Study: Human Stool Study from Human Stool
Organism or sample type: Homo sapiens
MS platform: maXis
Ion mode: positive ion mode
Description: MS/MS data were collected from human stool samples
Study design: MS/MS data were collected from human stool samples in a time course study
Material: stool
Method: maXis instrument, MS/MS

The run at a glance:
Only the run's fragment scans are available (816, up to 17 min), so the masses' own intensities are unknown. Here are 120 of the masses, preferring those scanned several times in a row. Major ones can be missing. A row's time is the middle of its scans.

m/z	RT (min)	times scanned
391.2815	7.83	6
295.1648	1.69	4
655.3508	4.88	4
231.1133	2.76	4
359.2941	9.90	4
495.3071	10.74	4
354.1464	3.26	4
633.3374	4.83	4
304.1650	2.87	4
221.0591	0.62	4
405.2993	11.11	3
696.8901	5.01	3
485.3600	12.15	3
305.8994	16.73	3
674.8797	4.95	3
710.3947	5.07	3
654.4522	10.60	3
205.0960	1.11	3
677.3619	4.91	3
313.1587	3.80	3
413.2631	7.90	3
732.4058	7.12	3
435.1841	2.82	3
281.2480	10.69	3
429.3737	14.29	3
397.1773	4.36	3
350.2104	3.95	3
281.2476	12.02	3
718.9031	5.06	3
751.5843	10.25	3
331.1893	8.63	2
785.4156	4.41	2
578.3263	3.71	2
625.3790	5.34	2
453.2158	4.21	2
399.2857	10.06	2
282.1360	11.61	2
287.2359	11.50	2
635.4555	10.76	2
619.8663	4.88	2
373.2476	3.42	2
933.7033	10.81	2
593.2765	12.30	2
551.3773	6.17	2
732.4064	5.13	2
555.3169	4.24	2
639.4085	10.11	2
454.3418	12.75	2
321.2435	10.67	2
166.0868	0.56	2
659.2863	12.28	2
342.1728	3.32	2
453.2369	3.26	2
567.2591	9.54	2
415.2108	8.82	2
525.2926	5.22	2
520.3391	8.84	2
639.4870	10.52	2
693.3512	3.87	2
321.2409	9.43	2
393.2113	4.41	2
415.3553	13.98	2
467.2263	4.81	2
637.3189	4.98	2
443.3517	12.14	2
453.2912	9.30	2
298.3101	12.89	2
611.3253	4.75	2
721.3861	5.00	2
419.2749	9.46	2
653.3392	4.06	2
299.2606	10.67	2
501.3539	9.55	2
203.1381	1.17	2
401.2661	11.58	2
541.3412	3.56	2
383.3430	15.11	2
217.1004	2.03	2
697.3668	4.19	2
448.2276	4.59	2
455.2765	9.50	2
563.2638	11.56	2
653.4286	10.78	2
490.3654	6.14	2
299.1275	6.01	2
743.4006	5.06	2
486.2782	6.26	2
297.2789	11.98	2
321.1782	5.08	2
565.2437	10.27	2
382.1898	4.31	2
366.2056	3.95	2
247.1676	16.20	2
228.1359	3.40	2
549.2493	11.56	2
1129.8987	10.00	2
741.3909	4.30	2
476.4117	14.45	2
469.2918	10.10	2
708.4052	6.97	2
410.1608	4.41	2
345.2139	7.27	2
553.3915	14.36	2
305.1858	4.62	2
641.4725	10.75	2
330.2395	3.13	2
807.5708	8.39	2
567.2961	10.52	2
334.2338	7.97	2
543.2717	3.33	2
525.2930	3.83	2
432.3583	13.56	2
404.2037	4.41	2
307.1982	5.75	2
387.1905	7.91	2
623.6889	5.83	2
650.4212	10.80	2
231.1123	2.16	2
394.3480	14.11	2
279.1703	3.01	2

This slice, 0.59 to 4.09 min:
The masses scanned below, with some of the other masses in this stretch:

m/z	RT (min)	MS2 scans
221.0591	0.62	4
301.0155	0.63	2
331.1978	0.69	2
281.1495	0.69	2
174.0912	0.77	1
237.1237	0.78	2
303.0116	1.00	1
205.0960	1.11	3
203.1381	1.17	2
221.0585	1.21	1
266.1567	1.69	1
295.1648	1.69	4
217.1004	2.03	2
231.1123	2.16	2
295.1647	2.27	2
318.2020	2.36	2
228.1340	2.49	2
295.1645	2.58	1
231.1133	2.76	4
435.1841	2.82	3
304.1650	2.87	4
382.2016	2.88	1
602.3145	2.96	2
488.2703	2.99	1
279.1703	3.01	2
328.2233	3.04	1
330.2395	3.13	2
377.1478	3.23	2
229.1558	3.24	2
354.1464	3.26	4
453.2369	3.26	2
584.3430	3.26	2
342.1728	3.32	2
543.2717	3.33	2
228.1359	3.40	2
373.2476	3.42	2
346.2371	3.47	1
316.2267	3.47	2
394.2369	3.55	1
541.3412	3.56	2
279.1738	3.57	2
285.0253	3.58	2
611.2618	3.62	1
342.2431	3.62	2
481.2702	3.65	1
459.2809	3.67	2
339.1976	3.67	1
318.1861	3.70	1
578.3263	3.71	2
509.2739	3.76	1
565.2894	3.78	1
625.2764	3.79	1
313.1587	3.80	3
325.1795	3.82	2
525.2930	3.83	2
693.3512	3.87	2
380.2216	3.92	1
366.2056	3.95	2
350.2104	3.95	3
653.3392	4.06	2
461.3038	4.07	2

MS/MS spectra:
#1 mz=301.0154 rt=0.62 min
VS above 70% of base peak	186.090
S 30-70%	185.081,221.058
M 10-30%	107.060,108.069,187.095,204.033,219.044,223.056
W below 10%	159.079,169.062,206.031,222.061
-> Precursor loses SO3 to 221.058. Candidate ion formulas, none certain: C10H10ClN4O3S+, score 0.16. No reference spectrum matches.

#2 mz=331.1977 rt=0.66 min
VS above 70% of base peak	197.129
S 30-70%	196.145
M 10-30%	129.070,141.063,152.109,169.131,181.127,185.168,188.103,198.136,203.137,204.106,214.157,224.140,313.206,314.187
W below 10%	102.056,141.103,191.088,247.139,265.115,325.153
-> By mass alone: 152.109 C9H14NO+, 102.056 C4H8NO2+. No formula scored well. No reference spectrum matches.

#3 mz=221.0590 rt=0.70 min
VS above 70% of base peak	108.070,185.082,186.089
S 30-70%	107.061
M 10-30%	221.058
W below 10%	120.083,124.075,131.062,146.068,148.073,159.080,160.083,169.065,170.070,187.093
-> C10H10ClN4+; most likely C10H9ClN4 as [M+H]+. No structure assigned. This scan alone may not settle the call.
Peak assignments:
  m/z 107.061 C6H7N2+
  m/z 131.062 C8H7N2+
  m/z 170.070 C10H8N3+
  m/z 185.082 C10H9N4+
  m/z 221.058 C10H10ClN4+ precursor
Possible structures for C10H9ClN4 [M+H]+ (probability):
  4-N-(6-chloropyridazin-3-yl)benzene-1,4-diamine, Nc1ccc(Nc2ccc(Cl)nn2)cc1 (26%)
  4-N-(5-chloropyrimidin-2-yl)benzene-1,4-diamine, Nc1ccc(Nc2ncc(Cl)cn2)cc1 (4%)
  Nc1ccc(Nc2nccc(Cl)n2)cc1 (in silico) (3%)
  not listed (67%)

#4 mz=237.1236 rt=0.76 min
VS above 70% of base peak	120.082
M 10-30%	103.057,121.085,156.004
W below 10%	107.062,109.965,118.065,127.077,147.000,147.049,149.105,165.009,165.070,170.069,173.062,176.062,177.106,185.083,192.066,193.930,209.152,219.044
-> C12H17N2O3+; most likely C12H16N2O3 as [M+H]+. No structure assigned.
Peak assignments:
  m/z 107.062 C6H7N2+
  m/z 118.065 C8H8N+
  m/z 120.082 C8H10N+
  m/z 192.066 C10H10NO3+

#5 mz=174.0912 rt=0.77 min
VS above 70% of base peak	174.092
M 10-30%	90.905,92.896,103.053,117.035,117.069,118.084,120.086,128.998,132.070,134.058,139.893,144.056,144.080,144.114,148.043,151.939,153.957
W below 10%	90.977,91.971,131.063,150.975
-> C11H12NO+; most likely C11H11NO as [M+H]+. No structure assigned.

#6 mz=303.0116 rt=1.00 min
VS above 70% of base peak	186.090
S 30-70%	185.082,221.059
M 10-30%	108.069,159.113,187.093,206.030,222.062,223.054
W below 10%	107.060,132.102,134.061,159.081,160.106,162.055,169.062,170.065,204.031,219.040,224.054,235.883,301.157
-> Precursor loses SO3 to 223.054. Candidate ion formulas, none certain: C12H13Cl2N2OS+, score 0.36. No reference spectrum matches.

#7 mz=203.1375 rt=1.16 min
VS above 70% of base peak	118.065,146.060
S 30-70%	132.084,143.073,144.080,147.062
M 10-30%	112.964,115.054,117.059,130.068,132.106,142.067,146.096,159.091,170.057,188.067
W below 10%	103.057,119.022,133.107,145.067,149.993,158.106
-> [M+H]+ of C9H18N2O3; a weak lead is Ala-Leu, CC(C)CC(NC(=O)C(C)N)C(=O)O or something close to it. Some main peaks are unassigned, so the spectrum may be mixed.

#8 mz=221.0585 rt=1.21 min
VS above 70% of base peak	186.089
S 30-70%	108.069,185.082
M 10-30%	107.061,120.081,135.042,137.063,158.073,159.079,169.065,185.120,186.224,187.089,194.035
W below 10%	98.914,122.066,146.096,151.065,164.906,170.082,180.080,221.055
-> Best ion formula, uncertain: C10H10ClN4+.
Peak assignments:
  m/z 107.061 C6H7N2+
  m/z 120.081 C8H10N+
  m/z 185.082 C10H9N4+

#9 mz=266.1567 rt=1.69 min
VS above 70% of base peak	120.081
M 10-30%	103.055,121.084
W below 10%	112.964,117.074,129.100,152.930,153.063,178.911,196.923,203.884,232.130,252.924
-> C18H20NO+; most likely C18H19NO as [M+H]+. No structure assigned. This scan alone may not settle the call.
Peak assignments:
  m/z 103.055 C8H7+
  m/z 120.081 C8H10N+

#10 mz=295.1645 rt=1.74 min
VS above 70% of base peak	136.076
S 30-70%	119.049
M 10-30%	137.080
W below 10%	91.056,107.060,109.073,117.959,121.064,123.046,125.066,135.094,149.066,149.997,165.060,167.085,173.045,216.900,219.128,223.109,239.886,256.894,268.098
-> C15H23N2O4+; most likely C15H22N2O4 as [M+H]+. No structure assigned. Likely class: Carboxylic acids and derivatives.
Peak assignments:
  m/z 91.056 C7H7+
  m/z 107.060 C6H7N2+
  m/z 119.049 C8H7O+
  m/z 121.064 C8H9O+
  m/z 136.076 C8H10NO+
  m/z 167.085 C13H11+
  m/z 223.109 C11H15N2O3+

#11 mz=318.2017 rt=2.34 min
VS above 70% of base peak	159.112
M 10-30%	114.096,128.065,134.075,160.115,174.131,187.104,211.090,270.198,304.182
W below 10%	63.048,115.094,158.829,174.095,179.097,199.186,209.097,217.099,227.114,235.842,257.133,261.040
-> Best ion formula, uncertain: C14H28N3O5+. This scan alone may not settle the call. Some main peaks are unassigned, so the spectrum may be mixed.

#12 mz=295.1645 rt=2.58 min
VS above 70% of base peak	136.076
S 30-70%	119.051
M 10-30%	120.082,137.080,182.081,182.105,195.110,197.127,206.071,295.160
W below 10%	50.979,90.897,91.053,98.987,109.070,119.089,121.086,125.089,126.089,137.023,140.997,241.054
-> [M+H]+ of C15H22N2O4; a weak lead is H-Tyr-Leu-OH, CC(C)CC(NC(=O)C(N)Cc1ccc(O)cc1)C(=O)O or something close to it.
Peak assignments:
  m/z 91.053 C7H7+
  m/z 119.051 C8H7O+
  m/z 120.082 C8H10N+
  m/z 136.076 C8H10NO+
  m/z 137.023 C7H5O3+
  m/z 182.081 C9H12NO3+
  m/z 197.127 C10H17N2O2+

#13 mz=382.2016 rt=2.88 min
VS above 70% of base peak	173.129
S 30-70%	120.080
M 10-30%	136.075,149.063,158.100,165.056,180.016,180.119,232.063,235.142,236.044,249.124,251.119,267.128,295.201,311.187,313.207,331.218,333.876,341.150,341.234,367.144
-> Best ion formula, uncertain: C18H28N3O6+. This scan alone may not settle the call.
Peak assignments:
  m/z 120.080 C8H10N+
  m/z 136.075 C8H10NO+
  m/z 165.056 C9H9O3+
  m/z 173.129 C8H17N2O2+
  m/z 235.142 C13H19N2O2+
  m/z 249.124 C13H17N2O3+
  m/z 251.119 C16H15N2O+
  m/z 295.201 C16H27N2O3+
  m/z 311.187 C17H27O5+
Possible structures for C18H27N3O6 [M+H]+ (probability):
  Ser-Leu-Tyr, CC(C)CC(NC(=O)C(N)CO)C(=O)NC(Cc1ccc(O)cc1)C(=O)O (11%)
  Ser-Ile-Tyr, CCC(C)C(NC(=O)C(N)CO)C(=O)NC(Cc1ccc(O)cc1)C(=O)O (5%)
  Thr-Val-Tyr, CC(C)C(NC(=O)C(N)C(C)O)C(=O)NC(Cc1ccc(O)cc1)C(=O)O (5%)
  Val-Thr-Tyr, CC(C)C(N)C(=O)NC(C(=O)NC(Cc1ccc(O)cc1)C(=O)O)C(C)O (4%)
  Leu-Ser-Tyr, CC(C)CC(N)C(=O)NC(CO)C(=O)NC(Cc1ccc(O)cc1)C(=O)O (3%)
  not listed (72%)

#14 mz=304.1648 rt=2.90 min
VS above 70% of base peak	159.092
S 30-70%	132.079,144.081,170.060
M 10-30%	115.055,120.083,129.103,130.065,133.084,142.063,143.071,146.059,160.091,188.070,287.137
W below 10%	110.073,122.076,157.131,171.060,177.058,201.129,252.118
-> [M+H]+ of C16H21N3O3; a weak lead is tryptophylvaline, CC(C)C(NC(=O)C(N)Cc1c[nH]c2ccccc12)C(=O)O or something close to it. Likely class: Carboxylic acids and derivatives.
Peak assignments:
  m/z 115.055 C9H7+
  m/z 129.103 C6H13N2O+
  m/z 130.065 C9H8N+
  m/z 132.079 C9H10N+
  m/z 143.071 C7H11O3+
  m/z 144.081 C10H10N+
  m/z 146.059 C9H8NO+
  m/z 159.092 C10H11N2+
  m/z 170.060 C11H8NO+
  m/z 188.070 C11H10NO2+
  m/z 201.129 C14H17O+
  m/z 287.137 C16H19N2O3+

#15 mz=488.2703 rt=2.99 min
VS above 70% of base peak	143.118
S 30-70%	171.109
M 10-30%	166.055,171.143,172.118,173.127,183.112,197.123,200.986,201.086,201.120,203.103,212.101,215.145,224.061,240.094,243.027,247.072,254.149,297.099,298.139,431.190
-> Best ion formula, uncertain: C21H38N5O8+. This scan alone may not settle the call.
Peak assignments:
  m/z 143.118 C7H15N2O+
  m/z 172.118 C6H14N5O+
  m/z 183.112 C9H15N2O2+
  m/z 197.123 C5H17N4O4+
  m/z 201.086 C8H13N2O4+
  m/z 203.103 C8H15N2O4+
  m/z 215.145 C15H19O+
  m/z 240.094 C5H14N5O6+
  m/z 247.072 C12H11N2O4+
  m/z 254.149 C12H20N3O3+
  m/z 297.099 C14H17O7+

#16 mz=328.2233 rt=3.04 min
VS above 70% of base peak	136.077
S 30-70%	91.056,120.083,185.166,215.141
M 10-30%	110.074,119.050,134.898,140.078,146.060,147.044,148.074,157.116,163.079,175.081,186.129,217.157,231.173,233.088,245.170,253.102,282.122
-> Candidate ion formulas, none certain: C16H30N3O4+, score 0.14. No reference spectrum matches.

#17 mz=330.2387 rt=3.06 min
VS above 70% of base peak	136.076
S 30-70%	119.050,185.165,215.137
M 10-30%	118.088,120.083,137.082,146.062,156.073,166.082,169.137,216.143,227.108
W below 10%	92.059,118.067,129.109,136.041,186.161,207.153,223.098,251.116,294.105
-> By mass alone: 118.088 C5H12NO2+. Candidate ion formulas, none certain: C16H32N3O4+, score 0.11. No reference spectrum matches.

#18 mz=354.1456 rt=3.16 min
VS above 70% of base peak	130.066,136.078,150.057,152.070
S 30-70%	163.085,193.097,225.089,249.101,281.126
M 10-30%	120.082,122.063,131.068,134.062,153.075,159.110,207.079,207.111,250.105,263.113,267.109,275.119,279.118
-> C19H20N3O4+; most likely C19H19N3O4 as [M+H]+. No structure assigned. This scan alone may not settle the call.
Peak assignments:
  m/z 120.082 C8H10N+
  m/z 130.066 C9H8N+
  m/z 134.062 C8H8NO+
  m/z 136.078 C8H10NO+
  m/z 152.070 C8H10NO2+
  m/z 163.085 C9H11N2O+
  m/z 193.097 C10H13N2O2+
  m/z 207.111 C11H15N2O2+
  m/z 249.101 C16H13N2O+
  m/z 250.105 C13H16NO4+
  m/z 275.119 C18H15N2O+
  m/z 281.126 C17H17N2O2+
Possible structures for C19H19N3O4 [M+H]+ (probability):
  Cc1ncc(CO)c(C2NC(C(=O)O)Cc3c2[nH]c2ccccc32)c1O (37%)
  Cc1ncc(CO)c(C=NC(Cc2c[nH]c3ccccc23)C(=O)O)c1O (7%)
  O=C(O)C1=CC(=CC=NC(Cc2c[nH]c3ccccc23)C(=O)O)CCN1 (3%)
  not listed (53%)

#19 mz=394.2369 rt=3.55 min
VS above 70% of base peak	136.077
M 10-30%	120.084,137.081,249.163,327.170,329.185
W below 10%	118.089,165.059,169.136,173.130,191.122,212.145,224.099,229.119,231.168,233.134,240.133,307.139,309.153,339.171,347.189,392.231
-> Best ion formula, uncertain: C20H32N3O5+.
Peak assignments:
  m/z 136.077 C8H10NO+
  m/z 212.145 C15H18N+
  m/z 229.119 C10H17N2O4+
  m/z 231.168 C11H23N2O3+
  m/z 233.134 C18H17+
  m/z 240.133 C11H18N3O3+
  m/z 327.170 C19H23N2O3+
  m/z 329.185 C19H25N2O3+
Possible structures for C20H31N3O5 [M+H]+ (probability):
  Tyr-Leu-Val, CC(C)CC(NC(=O)C(N)Cc1ccc(O)cc1)C(=O)NC(C(=O)O)C(C)C (5%)
  Tyr-Val-Leu, CC(C)CC(NC(=O)C(NC(=O)C(N)Cc1ccc(O)cc1)C(C)C)C(=O)O (5%)
  not listed (90%)

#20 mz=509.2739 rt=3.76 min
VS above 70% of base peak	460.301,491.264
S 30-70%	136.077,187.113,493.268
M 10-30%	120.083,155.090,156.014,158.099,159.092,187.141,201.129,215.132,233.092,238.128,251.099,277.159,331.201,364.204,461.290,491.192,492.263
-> Precursor loses H2O to 491.264. No formula scored well. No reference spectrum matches.

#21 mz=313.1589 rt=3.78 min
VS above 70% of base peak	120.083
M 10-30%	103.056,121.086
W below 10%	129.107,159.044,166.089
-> Candidate ion formulas, none certain: C15H25N2O3S+, score 0.08. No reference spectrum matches.

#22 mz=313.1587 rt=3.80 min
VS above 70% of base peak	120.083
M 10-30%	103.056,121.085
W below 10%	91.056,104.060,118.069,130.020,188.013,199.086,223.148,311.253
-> Candidate ion formulas, none certain: C15H25N2O3S+, score 0.12. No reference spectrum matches.

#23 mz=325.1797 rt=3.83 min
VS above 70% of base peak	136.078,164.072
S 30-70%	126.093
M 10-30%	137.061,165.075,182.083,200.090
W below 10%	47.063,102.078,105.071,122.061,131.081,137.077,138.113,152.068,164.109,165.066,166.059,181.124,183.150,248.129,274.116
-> Best ion formula, uncertain: C16H25N2O5+. The call may need more than this one scan.
Peak assignments:
  m/z 105.071 C8H9+
  m/z 122.061 C7H8NO+
  m/z 126.093 C7H12NO+
  m/z 131.081 C5H11N2O2+
  m/z 137.061 C8H9O2+
  m/z 164.072 C9H10NO2+
  m/z 165.066 C8H9N2O2+
  m/z 181.124 C11H17O2+
  m/z 182.083 C9H12NO3+
  m/z 183.150 C10H19N2O+
  m/z 200.090 C9H14NO4+
  m/z 248.129 C14H18NO3+

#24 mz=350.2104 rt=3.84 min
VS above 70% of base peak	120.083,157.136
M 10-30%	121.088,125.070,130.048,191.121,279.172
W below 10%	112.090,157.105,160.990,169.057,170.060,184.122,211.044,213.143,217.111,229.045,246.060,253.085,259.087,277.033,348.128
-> Best ion formula, uncertain: C18H28N3O4+. This scan alone may not settle the call. Some main peaks are unassigned, so the spectrum may be mixed.

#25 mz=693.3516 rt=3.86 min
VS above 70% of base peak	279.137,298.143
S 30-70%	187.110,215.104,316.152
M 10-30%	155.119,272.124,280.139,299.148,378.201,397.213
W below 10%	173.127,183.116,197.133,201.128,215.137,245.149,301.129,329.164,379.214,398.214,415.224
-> C32H49N6O11+; most likely C32H48N6O11 as [M+H]+. No structure assigned. This scan alone may not settle the call.
Peak assignments:
  m/z 155.119 C8H15N2O+
  m/z 183.116 C14H15+
  m/z 197.133 C15H17+
  m/z 201.128 C14H17O+
  m/z 272.124 C11H18N3O5+
  m/z 397.213 C23H29N2O4+
Possible structures for C32H48N6O11 [M+H]+ (probability):
  CC(C)C(NC(=O)C(N)CC(=O)O)C(=O)NC(C(=O)NC(C(=O)N1CCCC1C(=O)NC(Cc1ccc(O)cc1)C(=O)O)C(C)C)C(C)O (in silico) (14%)
  not listed (86%)

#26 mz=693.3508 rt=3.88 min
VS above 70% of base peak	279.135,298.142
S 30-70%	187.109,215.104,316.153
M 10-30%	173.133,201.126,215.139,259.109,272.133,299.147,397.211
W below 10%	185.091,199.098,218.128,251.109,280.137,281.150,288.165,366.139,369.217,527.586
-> Best ion formula, uncertain: C32H49N6O11+. This scan alone may not settle the call.
Peak assignments:
  m/z 173.133 C13H17+
  m/z 185.091 C8H13N2O3+
  m/z 187.109 C8H15N2O3+
  m/z 215.139 C10H19N2O3+
  m/z 218.128 C12H16N3O+
  m/z 288.165 C11H22N5O4+

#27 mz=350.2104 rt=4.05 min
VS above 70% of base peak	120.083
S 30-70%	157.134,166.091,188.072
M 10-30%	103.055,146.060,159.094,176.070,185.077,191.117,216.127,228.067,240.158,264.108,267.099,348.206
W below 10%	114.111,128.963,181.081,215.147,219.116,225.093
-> Best ion formula, uncertain: C18H28N3O4+. This scan alone may not settle the call. Some main peaks are unassigned, so the spectrum may be mixed.

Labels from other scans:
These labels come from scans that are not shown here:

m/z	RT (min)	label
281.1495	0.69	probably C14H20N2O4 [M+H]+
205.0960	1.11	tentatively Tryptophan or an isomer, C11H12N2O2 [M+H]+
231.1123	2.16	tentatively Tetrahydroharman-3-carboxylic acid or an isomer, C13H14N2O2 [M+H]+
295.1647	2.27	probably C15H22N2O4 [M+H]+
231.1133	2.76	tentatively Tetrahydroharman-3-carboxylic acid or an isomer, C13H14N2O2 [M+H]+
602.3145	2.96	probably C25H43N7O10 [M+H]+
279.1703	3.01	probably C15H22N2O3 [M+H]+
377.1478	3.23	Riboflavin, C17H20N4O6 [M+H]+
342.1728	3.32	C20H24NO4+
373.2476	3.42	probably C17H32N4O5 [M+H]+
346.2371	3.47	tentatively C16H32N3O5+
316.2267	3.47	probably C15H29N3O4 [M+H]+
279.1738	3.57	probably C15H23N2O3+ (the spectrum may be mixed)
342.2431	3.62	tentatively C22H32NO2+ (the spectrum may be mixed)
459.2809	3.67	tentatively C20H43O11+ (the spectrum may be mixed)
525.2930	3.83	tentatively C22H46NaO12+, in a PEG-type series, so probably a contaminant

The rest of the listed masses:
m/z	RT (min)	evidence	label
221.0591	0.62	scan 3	probably C10H9ClN4 [M+H]+
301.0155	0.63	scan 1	unlabelled
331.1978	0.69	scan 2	unlabelled
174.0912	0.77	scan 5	probably C11H11NO [M+H]+
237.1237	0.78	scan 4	probably C12H16N2O3 [M+H]+
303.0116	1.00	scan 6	unlabelled
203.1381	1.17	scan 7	tentatively Ala-Leu or an isomer, C9H18N2O3 [M+H]+ (the spectrum may be mixed)
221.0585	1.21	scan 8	tentatively C10H10ClN4+
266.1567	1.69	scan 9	probably C18H19NO [M+H]+
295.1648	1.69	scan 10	probably C15H22N2O4 [M+H]+
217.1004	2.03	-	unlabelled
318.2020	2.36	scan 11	tentatively C14H28N3O5+ (the spectrum may be mixed)
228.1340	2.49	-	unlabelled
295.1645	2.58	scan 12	tentatively H-Tyr-Leu-OH or an isomer, C15H22N2O4 [M+H]+
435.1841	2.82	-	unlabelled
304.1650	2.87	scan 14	tentatively tryptophylvaline or an isomer, C16H21N3O3 [M+H]+
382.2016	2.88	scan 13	tentatively C18H28N3O6+
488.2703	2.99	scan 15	tentatively C21H38N5O8+
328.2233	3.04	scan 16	unlabelled
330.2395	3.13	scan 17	unlabelled
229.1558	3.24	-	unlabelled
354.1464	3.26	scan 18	probably C19H19N3O4 [M+H]+
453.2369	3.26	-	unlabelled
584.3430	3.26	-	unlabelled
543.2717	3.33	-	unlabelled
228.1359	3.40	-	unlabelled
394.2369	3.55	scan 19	tentatively C20H32N3O5+
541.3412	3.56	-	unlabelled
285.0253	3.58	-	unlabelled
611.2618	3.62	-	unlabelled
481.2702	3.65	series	likely an ethoxylated polymer, one of a series with steps of C2H4O
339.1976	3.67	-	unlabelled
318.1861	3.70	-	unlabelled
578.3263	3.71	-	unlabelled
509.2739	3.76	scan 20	unlabelled
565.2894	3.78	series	likely an ethoxylated polymer, one of a series with steps of C2H4O
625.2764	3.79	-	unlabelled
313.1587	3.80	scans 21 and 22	unlabelled
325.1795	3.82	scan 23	tentatively C16H25N2O5+
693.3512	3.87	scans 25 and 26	probably C32H48N6O11 [M+H]+
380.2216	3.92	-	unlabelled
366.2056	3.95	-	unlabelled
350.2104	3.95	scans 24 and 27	tentatively C18H28N3O4+ (the spectrum may be mixed)
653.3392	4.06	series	likely an ethoxylated polymer, one of a series with steps of C2H4O
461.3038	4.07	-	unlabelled